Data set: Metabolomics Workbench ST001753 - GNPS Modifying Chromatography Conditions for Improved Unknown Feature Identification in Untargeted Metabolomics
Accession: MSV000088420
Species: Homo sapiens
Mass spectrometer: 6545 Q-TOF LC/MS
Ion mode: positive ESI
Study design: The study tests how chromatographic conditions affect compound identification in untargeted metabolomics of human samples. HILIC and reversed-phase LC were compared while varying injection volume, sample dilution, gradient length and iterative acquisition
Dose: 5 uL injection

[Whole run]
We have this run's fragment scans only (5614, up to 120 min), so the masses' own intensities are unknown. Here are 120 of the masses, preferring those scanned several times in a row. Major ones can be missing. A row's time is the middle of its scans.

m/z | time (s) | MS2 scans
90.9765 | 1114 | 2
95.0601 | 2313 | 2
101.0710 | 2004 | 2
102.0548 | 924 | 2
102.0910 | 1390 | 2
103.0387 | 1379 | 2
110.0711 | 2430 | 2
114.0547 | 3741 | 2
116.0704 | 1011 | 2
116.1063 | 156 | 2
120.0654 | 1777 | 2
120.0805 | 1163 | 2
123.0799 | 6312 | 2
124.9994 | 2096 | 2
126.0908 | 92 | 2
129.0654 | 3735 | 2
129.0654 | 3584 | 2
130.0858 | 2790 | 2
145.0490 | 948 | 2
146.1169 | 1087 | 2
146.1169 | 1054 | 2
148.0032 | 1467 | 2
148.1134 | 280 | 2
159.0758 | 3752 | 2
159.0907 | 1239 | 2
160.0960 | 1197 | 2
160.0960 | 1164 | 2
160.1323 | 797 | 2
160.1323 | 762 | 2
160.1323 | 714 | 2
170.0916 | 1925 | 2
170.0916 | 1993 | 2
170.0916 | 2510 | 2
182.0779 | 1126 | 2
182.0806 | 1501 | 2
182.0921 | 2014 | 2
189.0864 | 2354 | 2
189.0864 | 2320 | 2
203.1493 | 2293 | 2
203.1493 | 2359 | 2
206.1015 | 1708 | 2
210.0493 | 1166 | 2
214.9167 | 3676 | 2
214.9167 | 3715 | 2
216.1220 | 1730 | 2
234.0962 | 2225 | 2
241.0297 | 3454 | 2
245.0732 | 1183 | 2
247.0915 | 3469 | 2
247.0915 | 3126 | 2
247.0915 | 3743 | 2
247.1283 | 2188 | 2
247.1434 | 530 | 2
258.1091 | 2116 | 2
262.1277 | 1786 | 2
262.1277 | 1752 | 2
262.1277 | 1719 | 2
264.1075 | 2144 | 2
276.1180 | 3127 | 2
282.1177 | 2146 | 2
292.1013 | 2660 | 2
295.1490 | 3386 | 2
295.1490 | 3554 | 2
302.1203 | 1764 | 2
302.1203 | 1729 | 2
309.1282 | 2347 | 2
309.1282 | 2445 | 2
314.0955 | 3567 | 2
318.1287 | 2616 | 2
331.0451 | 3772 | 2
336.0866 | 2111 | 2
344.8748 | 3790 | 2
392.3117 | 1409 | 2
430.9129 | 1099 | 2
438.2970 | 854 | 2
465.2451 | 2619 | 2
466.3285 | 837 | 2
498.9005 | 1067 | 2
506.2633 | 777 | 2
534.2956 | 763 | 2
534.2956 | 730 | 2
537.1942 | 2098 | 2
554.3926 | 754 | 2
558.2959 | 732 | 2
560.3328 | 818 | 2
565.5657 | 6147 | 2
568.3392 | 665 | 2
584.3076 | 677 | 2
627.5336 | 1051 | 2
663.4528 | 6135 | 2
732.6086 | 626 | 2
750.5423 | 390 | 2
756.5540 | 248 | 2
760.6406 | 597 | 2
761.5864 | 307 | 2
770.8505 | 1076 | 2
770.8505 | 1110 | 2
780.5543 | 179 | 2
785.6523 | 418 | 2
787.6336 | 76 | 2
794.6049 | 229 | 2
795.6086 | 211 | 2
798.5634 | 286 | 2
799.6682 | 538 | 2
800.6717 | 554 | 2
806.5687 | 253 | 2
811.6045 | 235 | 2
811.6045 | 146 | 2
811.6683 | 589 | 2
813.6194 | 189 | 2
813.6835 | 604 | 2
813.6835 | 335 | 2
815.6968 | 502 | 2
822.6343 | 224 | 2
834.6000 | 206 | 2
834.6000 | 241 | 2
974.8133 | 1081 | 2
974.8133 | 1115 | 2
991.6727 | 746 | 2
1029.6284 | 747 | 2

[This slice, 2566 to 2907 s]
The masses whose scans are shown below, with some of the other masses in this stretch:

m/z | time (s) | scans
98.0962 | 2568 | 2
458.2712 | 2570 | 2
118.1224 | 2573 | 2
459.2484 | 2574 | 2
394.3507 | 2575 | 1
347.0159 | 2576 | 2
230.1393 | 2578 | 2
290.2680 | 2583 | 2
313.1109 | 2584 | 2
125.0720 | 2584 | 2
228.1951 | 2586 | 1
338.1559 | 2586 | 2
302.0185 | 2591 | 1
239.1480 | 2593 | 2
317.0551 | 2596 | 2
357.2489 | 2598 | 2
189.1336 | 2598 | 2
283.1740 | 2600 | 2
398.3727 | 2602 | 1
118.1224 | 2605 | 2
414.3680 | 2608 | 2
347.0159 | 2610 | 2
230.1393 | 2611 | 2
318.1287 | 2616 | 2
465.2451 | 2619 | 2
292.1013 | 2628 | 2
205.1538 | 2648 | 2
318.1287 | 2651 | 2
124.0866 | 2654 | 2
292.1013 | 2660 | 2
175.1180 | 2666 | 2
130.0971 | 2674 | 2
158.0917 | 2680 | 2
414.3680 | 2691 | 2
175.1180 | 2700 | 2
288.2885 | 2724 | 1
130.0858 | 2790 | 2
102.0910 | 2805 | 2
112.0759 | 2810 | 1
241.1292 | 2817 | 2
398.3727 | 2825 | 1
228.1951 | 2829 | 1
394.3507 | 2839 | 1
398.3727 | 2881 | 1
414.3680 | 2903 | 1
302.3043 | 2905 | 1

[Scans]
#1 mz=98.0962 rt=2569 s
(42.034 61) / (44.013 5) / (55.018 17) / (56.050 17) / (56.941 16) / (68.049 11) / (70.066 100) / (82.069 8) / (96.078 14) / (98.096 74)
Composition C6H12N+; not identified further. Estimated probability 1.00.
Ranked candidates: 1-methylpiperidin-3-ol, CN1CCCC(O)C1 as [M+H-H2O]+: 10%; 1-methyl-1-azoniabicyclo[3.1.0]hexane, C[N+]12CCCC1C2 as [M]+: 5%; 1-ethyl-3,4-dihydro-2H-pyrrol-1-ium, CC[N+]1=CCCC1 as [M]+: 3%; none of these: 82%
Fragment ions: 42.034 C2H4N+; 56.050 C3H6N+; 68.049 C4H6N+; 70.066 C4H8N+; 98.096 precursor

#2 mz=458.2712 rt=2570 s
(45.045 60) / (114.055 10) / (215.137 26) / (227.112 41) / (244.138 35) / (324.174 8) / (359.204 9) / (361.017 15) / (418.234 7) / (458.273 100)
Likely formula C19H35N7O6 ([M+H]+, ion C19H36N7O6+). Estimated probability 0.93. Likely class: Polypeptides.
Ranked candidates for C19H35N7O6 [M+H]+: CC(C)C(NC(=O)C1CCCN1C(=O)C(CCCNC(=N)N)NC(=O)C(N)CO)C(=O)O (in silico): 16%; none of these: 84%
Fragment ions: 114.055 C5H8NO2+; 359.204 C14H27N6O5+; 458.273 precursor

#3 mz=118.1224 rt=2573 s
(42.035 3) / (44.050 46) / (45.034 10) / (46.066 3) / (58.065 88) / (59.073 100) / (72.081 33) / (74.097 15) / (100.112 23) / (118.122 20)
[M+H]+ of C6H15NO, probably N,N-Diethylethanolamine, CCN(CC)CCO. Estimated probability 0.80. Likely class: Organonitrogen compounds.
Ranked candidates for C6H15NO [M+H]+: N,N-Diethylethanolamine, CCN(CC)CCO: 80%; none of these: 20%
Fragment ions: 44.050 C2H6N+; 45.034 C2H5O+; 58.065 C3H8N+; 72.081 C4H10N+; 74.097 C4H12N+; 100.112 C6H14N+; 118.122 precursor

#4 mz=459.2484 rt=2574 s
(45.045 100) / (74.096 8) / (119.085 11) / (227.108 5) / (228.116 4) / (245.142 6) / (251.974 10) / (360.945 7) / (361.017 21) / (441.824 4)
By mass alone: 119.085 C9H11+, 74.096 C4H12N+. No formula scored well. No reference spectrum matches.

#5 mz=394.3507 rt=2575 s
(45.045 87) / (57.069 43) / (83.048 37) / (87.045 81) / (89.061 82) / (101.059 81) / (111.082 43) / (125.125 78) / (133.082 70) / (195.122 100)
Ion formula probably C21H48NO5+. This spectrum alone may not be enough to confirm it.

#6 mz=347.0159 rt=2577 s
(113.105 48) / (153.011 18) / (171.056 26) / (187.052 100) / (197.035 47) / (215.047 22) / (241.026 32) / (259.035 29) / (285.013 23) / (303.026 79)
Precursor loses CO2 to 303.026. No formula scored well. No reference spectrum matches.

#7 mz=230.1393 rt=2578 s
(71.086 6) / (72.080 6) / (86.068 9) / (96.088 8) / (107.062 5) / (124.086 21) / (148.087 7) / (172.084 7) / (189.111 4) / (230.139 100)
Composition C12H16N5+; not identified further. A better scan would help confirm this.

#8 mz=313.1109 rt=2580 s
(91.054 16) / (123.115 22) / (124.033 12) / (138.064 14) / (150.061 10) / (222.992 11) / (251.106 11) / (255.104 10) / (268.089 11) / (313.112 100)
Likely formula C10H18N4O6 ([M+Na]+, ion C10H18N4NaO6+). Estimated probability 0.88. Likely class: Carboxylic acids and derivatives. Another ion of the same compound would help confirm this.
Fragment ions: 91.054 C7H7+; 255.104 C8H16N4NaO4+; 268.089 C9H15N3NaO5+; 313.112 precursor

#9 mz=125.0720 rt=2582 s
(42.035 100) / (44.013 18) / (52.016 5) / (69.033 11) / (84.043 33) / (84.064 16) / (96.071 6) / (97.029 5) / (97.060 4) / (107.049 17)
By mass alone: 42.035 C2H4N+. No formula scored well. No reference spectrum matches.

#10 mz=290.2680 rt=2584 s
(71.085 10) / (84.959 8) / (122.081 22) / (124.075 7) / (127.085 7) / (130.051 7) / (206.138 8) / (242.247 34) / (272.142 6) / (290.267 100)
Ion formula probably C16H36NO3+. Estimated probability 0.87.
Ranked candidates: hydroxyhexadecanoate, CCCCCCCCCCCCCCC(O)C(=O)O as [M+NH4]+: 11%; N,N-bis(2-hydroxyethyl)dodecan-1-amine oxide, CCCCCCCCCCCC[N+]([O-])(CCO)CCO as [M+H]+: 4%; none of these: 85%
Fragment ions: 71.085 C5H11+; 122.081 C4H12NO3+; 242.247 C15H32NO+; 290.267 precursor

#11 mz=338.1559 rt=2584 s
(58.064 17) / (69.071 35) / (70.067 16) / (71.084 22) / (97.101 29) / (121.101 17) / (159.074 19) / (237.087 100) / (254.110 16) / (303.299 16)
Likely formula C12H23N3O8 ([M+H]+, ion C12H24N3O8+). A better scan would help confirm this. Estimated probability 0.87.
Ranked candidates for C12H23N3O8 [M+H]+: NC(=O)NCCCC(NCC(=O)C(O)C(O)C(O)CO)C(=O)O (in silico): 10%; none of these: 90%
Fragment ions: 58.064 C3H8N+; 69.071 C5H9+; 71.084 C5H11+; 97.101 C7H13+; 121.101 C9H13+; 237.087 C11H13N2O4+

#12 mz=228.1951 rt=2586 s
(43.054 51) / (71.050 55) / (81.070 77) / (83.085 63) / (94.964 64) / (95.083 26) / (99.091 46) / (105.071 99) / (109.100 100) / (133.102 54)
Ion formula probably C13H26NO2+. Estimated probability 0.88.
Fragment ions: 43.054 C3H7+; 81.070 C6H9+; 83.085 C6H11+; 109.100 C8H13+; 133.102 C10H13+

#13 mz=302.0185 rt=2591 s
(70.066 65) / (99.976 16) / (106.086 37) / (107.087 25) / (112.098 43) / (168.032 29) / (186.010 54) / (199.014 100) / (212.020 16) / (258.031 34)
By mass alone: 70.066 C4H8N+. Commonly read as 70.066 (proline immonium), though other structures fit. No formula scored well. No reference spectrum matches.

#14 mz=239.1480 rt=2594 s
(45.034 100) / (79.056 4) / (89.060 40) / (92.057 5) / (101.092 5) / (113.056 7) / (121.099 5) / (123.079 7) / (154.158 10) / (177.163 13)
Likely formula C10H22O6 ([M+H]+, ion C10H23O6+). A better scan would help confirm this. Estimated probability 0.92.
Ranked candidates for C10H22O6 [M+H]+: pentaethylene glycol, OCCOCCOCCOCCOCCO: 46%; none of these: 54%
Fragment ions: 45.034 C2H5O+; 89.060 C4H9O2+

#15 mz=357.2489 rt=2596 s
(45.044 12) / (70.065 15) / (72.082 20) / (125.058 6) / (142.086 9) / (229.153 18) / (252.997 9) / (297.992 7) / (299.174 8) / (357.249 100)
By mass alone: 70.065 C4H8N+. Commonly read as 70.065 (proline immonium), though other structures fit. No formula scored well. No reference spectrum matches.

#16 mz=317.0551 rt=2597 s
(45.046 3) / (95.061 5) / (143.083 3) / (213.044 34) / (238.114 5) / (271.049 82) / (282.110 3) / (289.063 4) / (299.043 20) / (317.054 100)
Precursor loses H2O to 299.043, CH2O2 to 271.049. By mass alone: 95.061 C5H7N2+. Tentative formulas, best first: C10H13N4O6S+ 0.25. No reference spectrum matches.

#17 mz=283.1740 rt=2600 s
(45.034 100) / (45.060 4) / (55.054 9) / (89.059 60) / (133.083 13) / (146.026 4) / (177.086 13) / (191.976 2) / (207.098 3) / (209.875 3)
[M+H]+ of C12H26O7; best candidate, uncertain: Hexaethylene glycol, OCCOCCOCCOCCOCCOCCO. Estimated probability 0.69. Likely class: Organooxygen compounds.
Ranked candidates for C12H26O7 [M+H]+: Hexaethylene glycol, OCCOCCOCCOCCOCCOCCO: 69%; none of these: 31%
Fragment ions: 45.034 C2H5O+; 55.054 C4H7+; 89.059 C4H9O2+

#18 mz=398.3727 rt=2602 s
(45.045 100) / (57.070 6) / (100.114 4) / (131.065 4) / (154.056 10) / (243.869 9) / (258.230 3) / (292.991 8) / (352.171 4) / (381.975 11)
By mass alone: 57.070 C4H9+. Tentative formulas, best first: C23H48N3O2+ 0.17. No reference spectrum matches.

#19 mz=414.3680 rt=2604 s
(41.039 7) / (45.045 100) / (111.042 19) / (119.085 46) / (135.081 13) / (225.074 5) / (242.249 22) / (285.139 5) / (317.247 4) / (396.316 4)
By mass alone: 135.081 C9H11O+, 119.085 C9H11+, 41.039 C3H5+. Tentative formulas, best first: C23H48N3O3+ 0.48. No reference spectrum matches.

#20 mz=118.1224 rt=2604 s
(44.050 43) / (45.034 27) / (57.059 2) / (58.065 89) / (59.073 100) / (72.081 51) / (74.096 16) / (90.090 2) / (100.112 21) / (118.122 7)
[M+H]+ of C6H15NO, probably N,N-Diethylethanolamine, CCN(CC)CCO. Estimated probability 0.80. Likely class: Organonitrogen compounds.
Ranked candidates for C6H15NO [M+H]+: N,N-Diethylethanolamine, CCN(CC)CCO: 80%; none of these: 20%
Fragment ions: 44.050 C2H6N+; 45.034 C2H5O+; 58.065 C3H8N+; 72.081 C4H10N+; 74.096 C4H12N+; 100.112 C6H14N+; 118.122 precursor

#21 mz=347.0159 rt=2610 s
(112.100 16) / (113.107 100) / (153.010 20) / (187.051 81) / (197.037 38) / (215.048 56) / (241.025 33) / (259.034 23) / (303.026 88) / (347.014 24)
Precursor loses CO2 to 303.026. By mass alone: 113.107 C6H13N2+. No formula scored well. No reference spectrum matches.

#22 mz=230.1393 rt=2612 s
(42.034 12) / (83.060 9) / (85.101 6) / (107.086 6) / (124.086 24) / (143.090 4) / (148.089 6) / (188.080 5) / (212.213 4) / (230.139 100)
Composition C12H16N5+; not identified further. Estimated probability 0.92. Likely class: Diazines. A better scan would help confirm this.
Fragment ions: 42.034 C2H4N+; 83.060 C4H7N2+; 85.101 C6H13+; 107.086 C8H11+; 124.086 C6H10N3+; 230.139 precursor

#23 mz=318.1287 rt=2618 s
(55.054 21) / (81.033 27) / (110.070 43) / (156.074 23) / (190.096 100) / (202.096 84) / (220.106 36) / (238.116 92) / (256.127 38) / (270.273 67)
Likely formula C12H19N3O7 ([M+H]+, ion C12H20N3O7+). A better scan would help confirm this. Estimated probability 0.84.
Ranked candidates for C12H19N3O7 [M+H]+: <small>D</small>-Fructose-<small>L</small>-histidine, O=C(O)C(Cc1cnc[nH]1)NCC(=O)C(O)C(O)C(O)CO: 13%; N-(1-Deoxy-1-fructosyl)histidine, O=C(O)C(Cc1c[nH]cn1)NCC1(O)OC(CO)C(O)C1O: 7%; none of these: 80%
Fragment ions: 55.054 C4H7+; 81.033 C5H5O+; 110.070 C5H8N3+; 190.096 C10H12N3O+; 202.096 C11H12N3O+; 220.106 C11H14N3O2+; 256.127 C11H18N3O4+

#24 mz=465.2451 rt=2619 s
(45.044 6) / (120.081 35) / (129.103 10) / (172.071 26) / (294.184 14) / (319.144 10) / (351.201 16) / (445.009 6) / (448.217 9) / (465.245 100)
Likely formula C21H32N6O6 ([M+H]+, ion C21H33N6O6+). Estimated probability 0.74.
Ranked candidates for C21H32N6O6 [M+H]+: NCCCCC(NC(=O)C(Cc1ccccc1)NC(=O)C(CCC(N)=O)NC(N)=O)C(=O)O (in silico): 8%; NCCCCC(NC(=O)C(Cc1ccccc1)NC(=O)CNC(=O)C(N)CC(N)=O)C(=O)O (in silico): 4%; NCCCCC(NC(=O)C(Cc1ccccc1)NC(=O)C(CC(N)=O)NC(=O)CN)C(=O)O (in silico): 3%; none of these: 85%
Fragment ions: 120.081 C8H10N+; 129.103 C6H13N2O+; 172.071 C6H10N3O3+; 448.217 C21H30N5O6+; 465.245 precursor

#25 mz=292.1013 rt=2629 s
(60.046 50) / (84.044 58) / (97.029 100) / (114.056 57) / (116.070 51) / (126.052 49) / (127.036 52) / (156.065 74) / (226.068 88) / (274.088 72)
Composition C11H18NO8+; not identified further. Estimated probability 0.97.
Fragment ions: 60.046 C2H6NO+; 84.044 C4H6NO+; 97.029 C5H5O2+; 114.056 C5H8NO2+; 116.070 C5H10NO2+; 156.065 C7H10NO3+

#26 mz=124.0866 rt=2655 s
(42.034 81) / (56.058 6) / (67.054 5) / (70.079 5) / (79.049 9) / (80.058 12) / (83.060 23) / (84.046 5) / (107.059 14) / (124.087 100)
Likely formula C6H9N3 ([M+H]+, ion C6H10N3+). A better scan would help confirm this. Estimated probability 0.80.
Ranked candidates for C6H9N3 [M+H]+: 2,4,6-trimethyl-1,3,5-triazine, Cc1nc(C)nc(C)n1: 28%; none of these: 72%
Fragment ions: 42.034 C2H4N+; 67.054 C5H7+; 83.060 C4H7N2+; 124.087 precursor

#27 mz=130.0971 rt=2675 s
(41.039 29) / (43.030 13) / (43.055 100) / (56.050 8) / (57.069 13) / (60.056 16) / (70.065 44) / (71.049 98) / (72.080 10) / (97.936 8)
Likely formula C5H11N3O ([M+H]+, ion C5H12N3O+). Estimated probability 0.91.
Ranked candidates: 4-guanidinobutanal, N=C(N)NCCCC=O as [M+H]+: 34%; 1-(diaminomethylidene)pyrrolidin-1-ium-2-ol, NC(N)=[N+]1CCCC1O as [M+H]+: 11%; none of these: 55%
Fragment ions: 41.039 C3H5+; 43.055 C3H7+; 56.050 C3H6N+; 57.069 C4H9+; 70.065 C4H8N+; 71.049 C4H7O+; 72.080 C4H10N+

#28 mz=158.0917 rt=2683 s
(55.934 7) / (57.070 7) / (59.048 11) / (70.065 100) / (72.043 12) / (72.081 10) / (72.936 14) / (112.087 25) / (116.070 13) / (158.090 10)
Likely formula C6H11N3O2 ([M+H]+, ion C6H12N3O2+). Estimated probability 0.93. Likely class: Carboxylic acids and derivatives.
Fragment ions: 57.070 C4H9+; 70.065 C4H8N+; 72.043 C3H6NO+; 72.081 C4H10N+; 112.087 C5H10N3+; 116.070 C5H10NO2+

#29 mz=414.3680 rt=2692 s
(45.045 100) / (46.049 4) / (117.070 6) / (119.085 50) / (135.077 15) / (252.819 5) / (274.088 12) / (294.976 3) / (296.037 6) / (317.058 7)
By mass alone: 119.085 C9H11+, 117.070 C9H9+. Tentative formulas, best first: C23H48N3O3+ 0.12. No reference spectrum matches.

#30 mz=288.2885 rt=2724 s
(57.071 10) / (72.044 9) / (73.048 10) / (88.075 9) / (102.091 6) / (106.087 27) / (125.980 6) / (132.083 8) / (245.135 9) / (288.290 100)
Composition C17H38NO2+; not identified further. Estimated probability 0.94.
Fragment ions: 57.071 C4H9+; 72.044 C3H6NO+; 88.075 C4H10NO+; 102.091 C5H12NO+; 106.087 C4H12NO2+; 288.290 precursor

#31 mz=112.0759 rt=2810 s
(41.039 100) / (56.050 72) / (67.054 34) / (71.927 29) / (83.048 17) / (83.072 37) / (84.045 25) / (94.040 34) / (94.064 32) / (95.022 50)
Likely formula C6H9NO ([M+H]+, ion C6H10NO+). Estimated probability 0.73.
Fragment ions: 41.039 C3H5+; 56.050 C3H6N+; 67.054 C5H7+; 84.045 C4H6NO+; 94.040 C6H6O+•; 94.064 C6H8N+

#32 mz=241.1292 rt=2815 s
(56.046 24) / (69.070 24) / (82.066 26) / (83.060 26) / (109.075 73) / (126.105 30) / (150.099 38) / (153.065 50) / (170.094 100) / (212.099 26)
[M+H]+ of C10H16N4O3: Anserine, Cn1cncc1CC(NC(=O)CCN)C(=O)O, or an isomer much like it. Estimated probability 1.00. Likely class: Peptidomimetics.
Ranked candidates for C10H16N4O3 [M+H]+: Anserine, Cn1cncc1CC(NC(=O)CCN)C(=O)O: 39%; Balenine, Cn1cnc(CC(NC(=O)CCN)C(=O)O)c1: 15%; none of these: 46%
Fragment ions: 69.070 C5H9+; 82.066 C5H8N+; 83.060 C4H7N2+; 109.075 C6H9N2+; 153.065 C7H9N2O2+

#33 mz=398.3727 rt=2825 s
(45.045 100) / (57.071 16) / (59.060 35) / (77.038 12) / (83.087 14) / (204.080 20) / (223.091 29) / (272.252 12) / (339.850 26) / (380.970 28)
By mass alone: 59.060 C2H7N2+. Tentative formulas, best first: C23H48N3O2+ 0.09. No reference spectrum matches.

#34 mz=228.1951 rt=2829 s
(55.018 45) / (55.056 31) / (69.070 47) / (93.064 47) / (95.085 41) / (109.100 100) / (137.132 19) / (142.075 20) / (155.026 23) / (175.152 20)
Composition C13H26NO2+; not identified further. Much of the strong signal is not assigned to this ion.

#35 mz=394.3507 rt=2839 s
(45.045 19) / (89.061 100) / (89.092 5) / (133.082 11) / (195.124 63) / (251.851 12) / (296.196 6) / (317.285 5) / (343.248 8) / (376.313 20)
Ion formula probably C21H48NO5+. This spectrum alone may not be enough to confirm it.

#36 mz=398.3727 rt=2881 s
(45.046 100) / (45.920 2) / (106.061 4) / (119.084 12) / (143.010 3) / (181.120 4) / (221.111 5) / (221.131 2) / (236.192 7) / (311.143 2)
Tentative formulas, best first: C23H48N3O2+ 0.19. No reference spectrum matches.

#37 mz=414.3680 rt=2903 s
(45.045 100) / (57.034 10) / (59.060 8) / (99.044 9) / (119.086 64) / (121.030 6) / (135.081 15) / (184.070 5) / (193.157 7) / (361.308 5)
Tentative formulas, best first: C23H48N3O3+ 0.66. Top candidate: [M+H]+ of C23H47N3O3. If C23H48N3O3+: peaks explained: 193.157 C13H21O+, 135.081 C9H11O+, 119.086 C9H11+, 99.044 C5H7O2+, 59.060 C2H7N2+, 57.034 C3H5O+. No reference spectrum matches.

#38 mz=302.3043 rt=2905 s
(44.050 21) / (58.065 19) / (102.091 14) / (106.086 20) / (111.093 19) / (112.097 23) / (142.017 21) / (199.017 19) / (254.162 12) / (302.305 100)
Ion formula probably C18H40NO2+.

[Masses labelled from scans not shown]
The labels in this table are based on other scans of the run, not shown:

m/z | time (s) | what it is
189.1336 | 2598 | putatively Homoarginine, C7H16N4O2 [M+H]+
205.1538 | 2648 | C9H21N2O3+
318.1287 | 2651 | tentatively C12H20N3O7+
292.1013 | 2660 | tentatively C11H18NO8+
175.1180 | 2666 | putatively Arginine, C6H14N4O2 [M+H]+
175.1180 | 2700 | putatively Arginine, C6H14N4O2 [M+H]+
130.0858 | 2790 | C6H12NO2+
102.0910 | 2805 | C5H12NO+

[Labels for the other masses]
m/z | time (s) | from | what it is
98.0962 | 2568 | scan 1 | C6H12N+
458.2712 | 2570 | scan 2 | probably C19H35N7O6 [M+H]+
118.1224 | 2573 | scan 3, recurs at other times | likely N,N-Diethylethanolamine, C6H15NO [M+H]+, usually a lab contaminant (perhaps background, or a peak's tail)
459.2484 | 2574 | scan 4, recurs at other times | unknown (perhaps background, or a peak's tail)
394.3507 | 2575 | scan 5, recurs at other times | tentatively C21H48NO5+ (perhaps background, or a peak's tail)
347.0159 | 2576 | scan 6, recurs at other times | unknown (perhaps background, or a peak's tail)
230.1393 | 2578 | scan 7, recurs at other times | probably C12H16N5+ (perhaps background, or a peak's tail)
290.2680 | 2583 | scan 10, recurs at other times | tentatively C16H36NO3+ (perhaps background, or a peak's tail)
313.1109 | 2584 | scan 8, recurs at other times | probably C10H18N4O6 [M+Na]+ (perhaps background, or a peak's tail)
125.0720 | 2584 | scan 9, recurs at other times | unknown (perhaps background, or a peak's tail)
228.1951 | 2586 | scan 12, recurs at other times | tentatively C13H26NO2+ (perhaps background, or a peak's tail)
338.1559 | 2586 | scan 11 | probably C12H23N3O8 [M+H]+
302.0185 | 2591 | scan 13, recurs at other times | unknown (perhaps background, or a peak's tail)
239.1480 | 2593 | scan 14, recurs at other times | probably C10H22O6 [M+H]+ (perhaps background, or a peak's tail)
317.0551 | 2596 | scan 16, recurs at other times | unknown (perhaps background, or a peak's tail)
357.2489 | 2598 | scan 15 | unknown
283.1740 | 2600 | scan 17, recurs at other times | tentatively Hexaethylene glycol, C12H26O7 [M+H]+, usually a lab contaminant (perhaps background, or a peak's tail)
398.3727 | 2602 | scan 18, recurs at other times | unknown (perhaps background, or a peak's tail)
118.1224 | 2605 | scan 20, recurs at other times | likely N,N-Diethylethanolamine, C6H15NO [M+H]+, usually a lab contaminant (perhaps background, or a peak's tail)
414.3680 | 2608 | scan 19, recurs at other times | unknown (perhaps background, or a peak's tail)
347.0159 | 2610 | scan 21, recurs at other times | unknown (perhaps background, or a peak's tail)
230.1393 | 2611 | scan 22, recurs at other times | probably C12H16N5+ (perhaps background, or a peak's tail)
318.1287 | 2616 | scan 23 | probably C12H19N3O7 [M+H]+
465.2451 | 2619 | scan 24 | probably C21H32N6O6 [M+H]+
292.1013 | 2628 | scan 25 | C11H18NO8+
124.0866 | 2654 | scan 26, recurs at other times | probably C6H9N3 [M+H]+ (perhaps background, or a peak's tail)
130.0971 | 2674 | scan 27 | probably C5H11N3O [M+H]+
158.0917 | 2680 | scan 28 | probably C6H11N3O2 [M+H]+
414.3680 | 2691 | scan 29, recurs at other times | unknown (perhaps background, or a peak's tail)
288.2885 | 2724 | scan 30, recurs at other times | C17H38NO2+ (perhaps background, or a peak's tail)
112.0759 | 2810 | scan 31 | probably C6H9NO [M+H]+
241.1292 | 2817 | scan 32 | Anserine or an isomer, C10H16N4O3 [M+H]+
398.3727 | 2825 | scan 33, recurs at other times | unknown (perhaps background, or a peak's tail)
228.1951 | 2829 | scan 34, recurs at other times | probably C13H26NO2+ (the spectrum may be mixed) (perhaps background, or a peak's tail)
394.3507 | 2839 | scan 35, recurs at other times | tentatively C21H48NO5+ (perhaps background, or a peak's tail)
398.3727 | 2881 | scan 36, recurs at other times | unknown (perhaps background, or a peak's tail)
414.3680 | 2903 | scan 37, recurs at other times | unknown (perhaps background, or a peak's tail)
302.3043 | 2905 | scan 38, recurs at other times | tentatively C18H40NO2+ (perhaps background, or a peak's tail)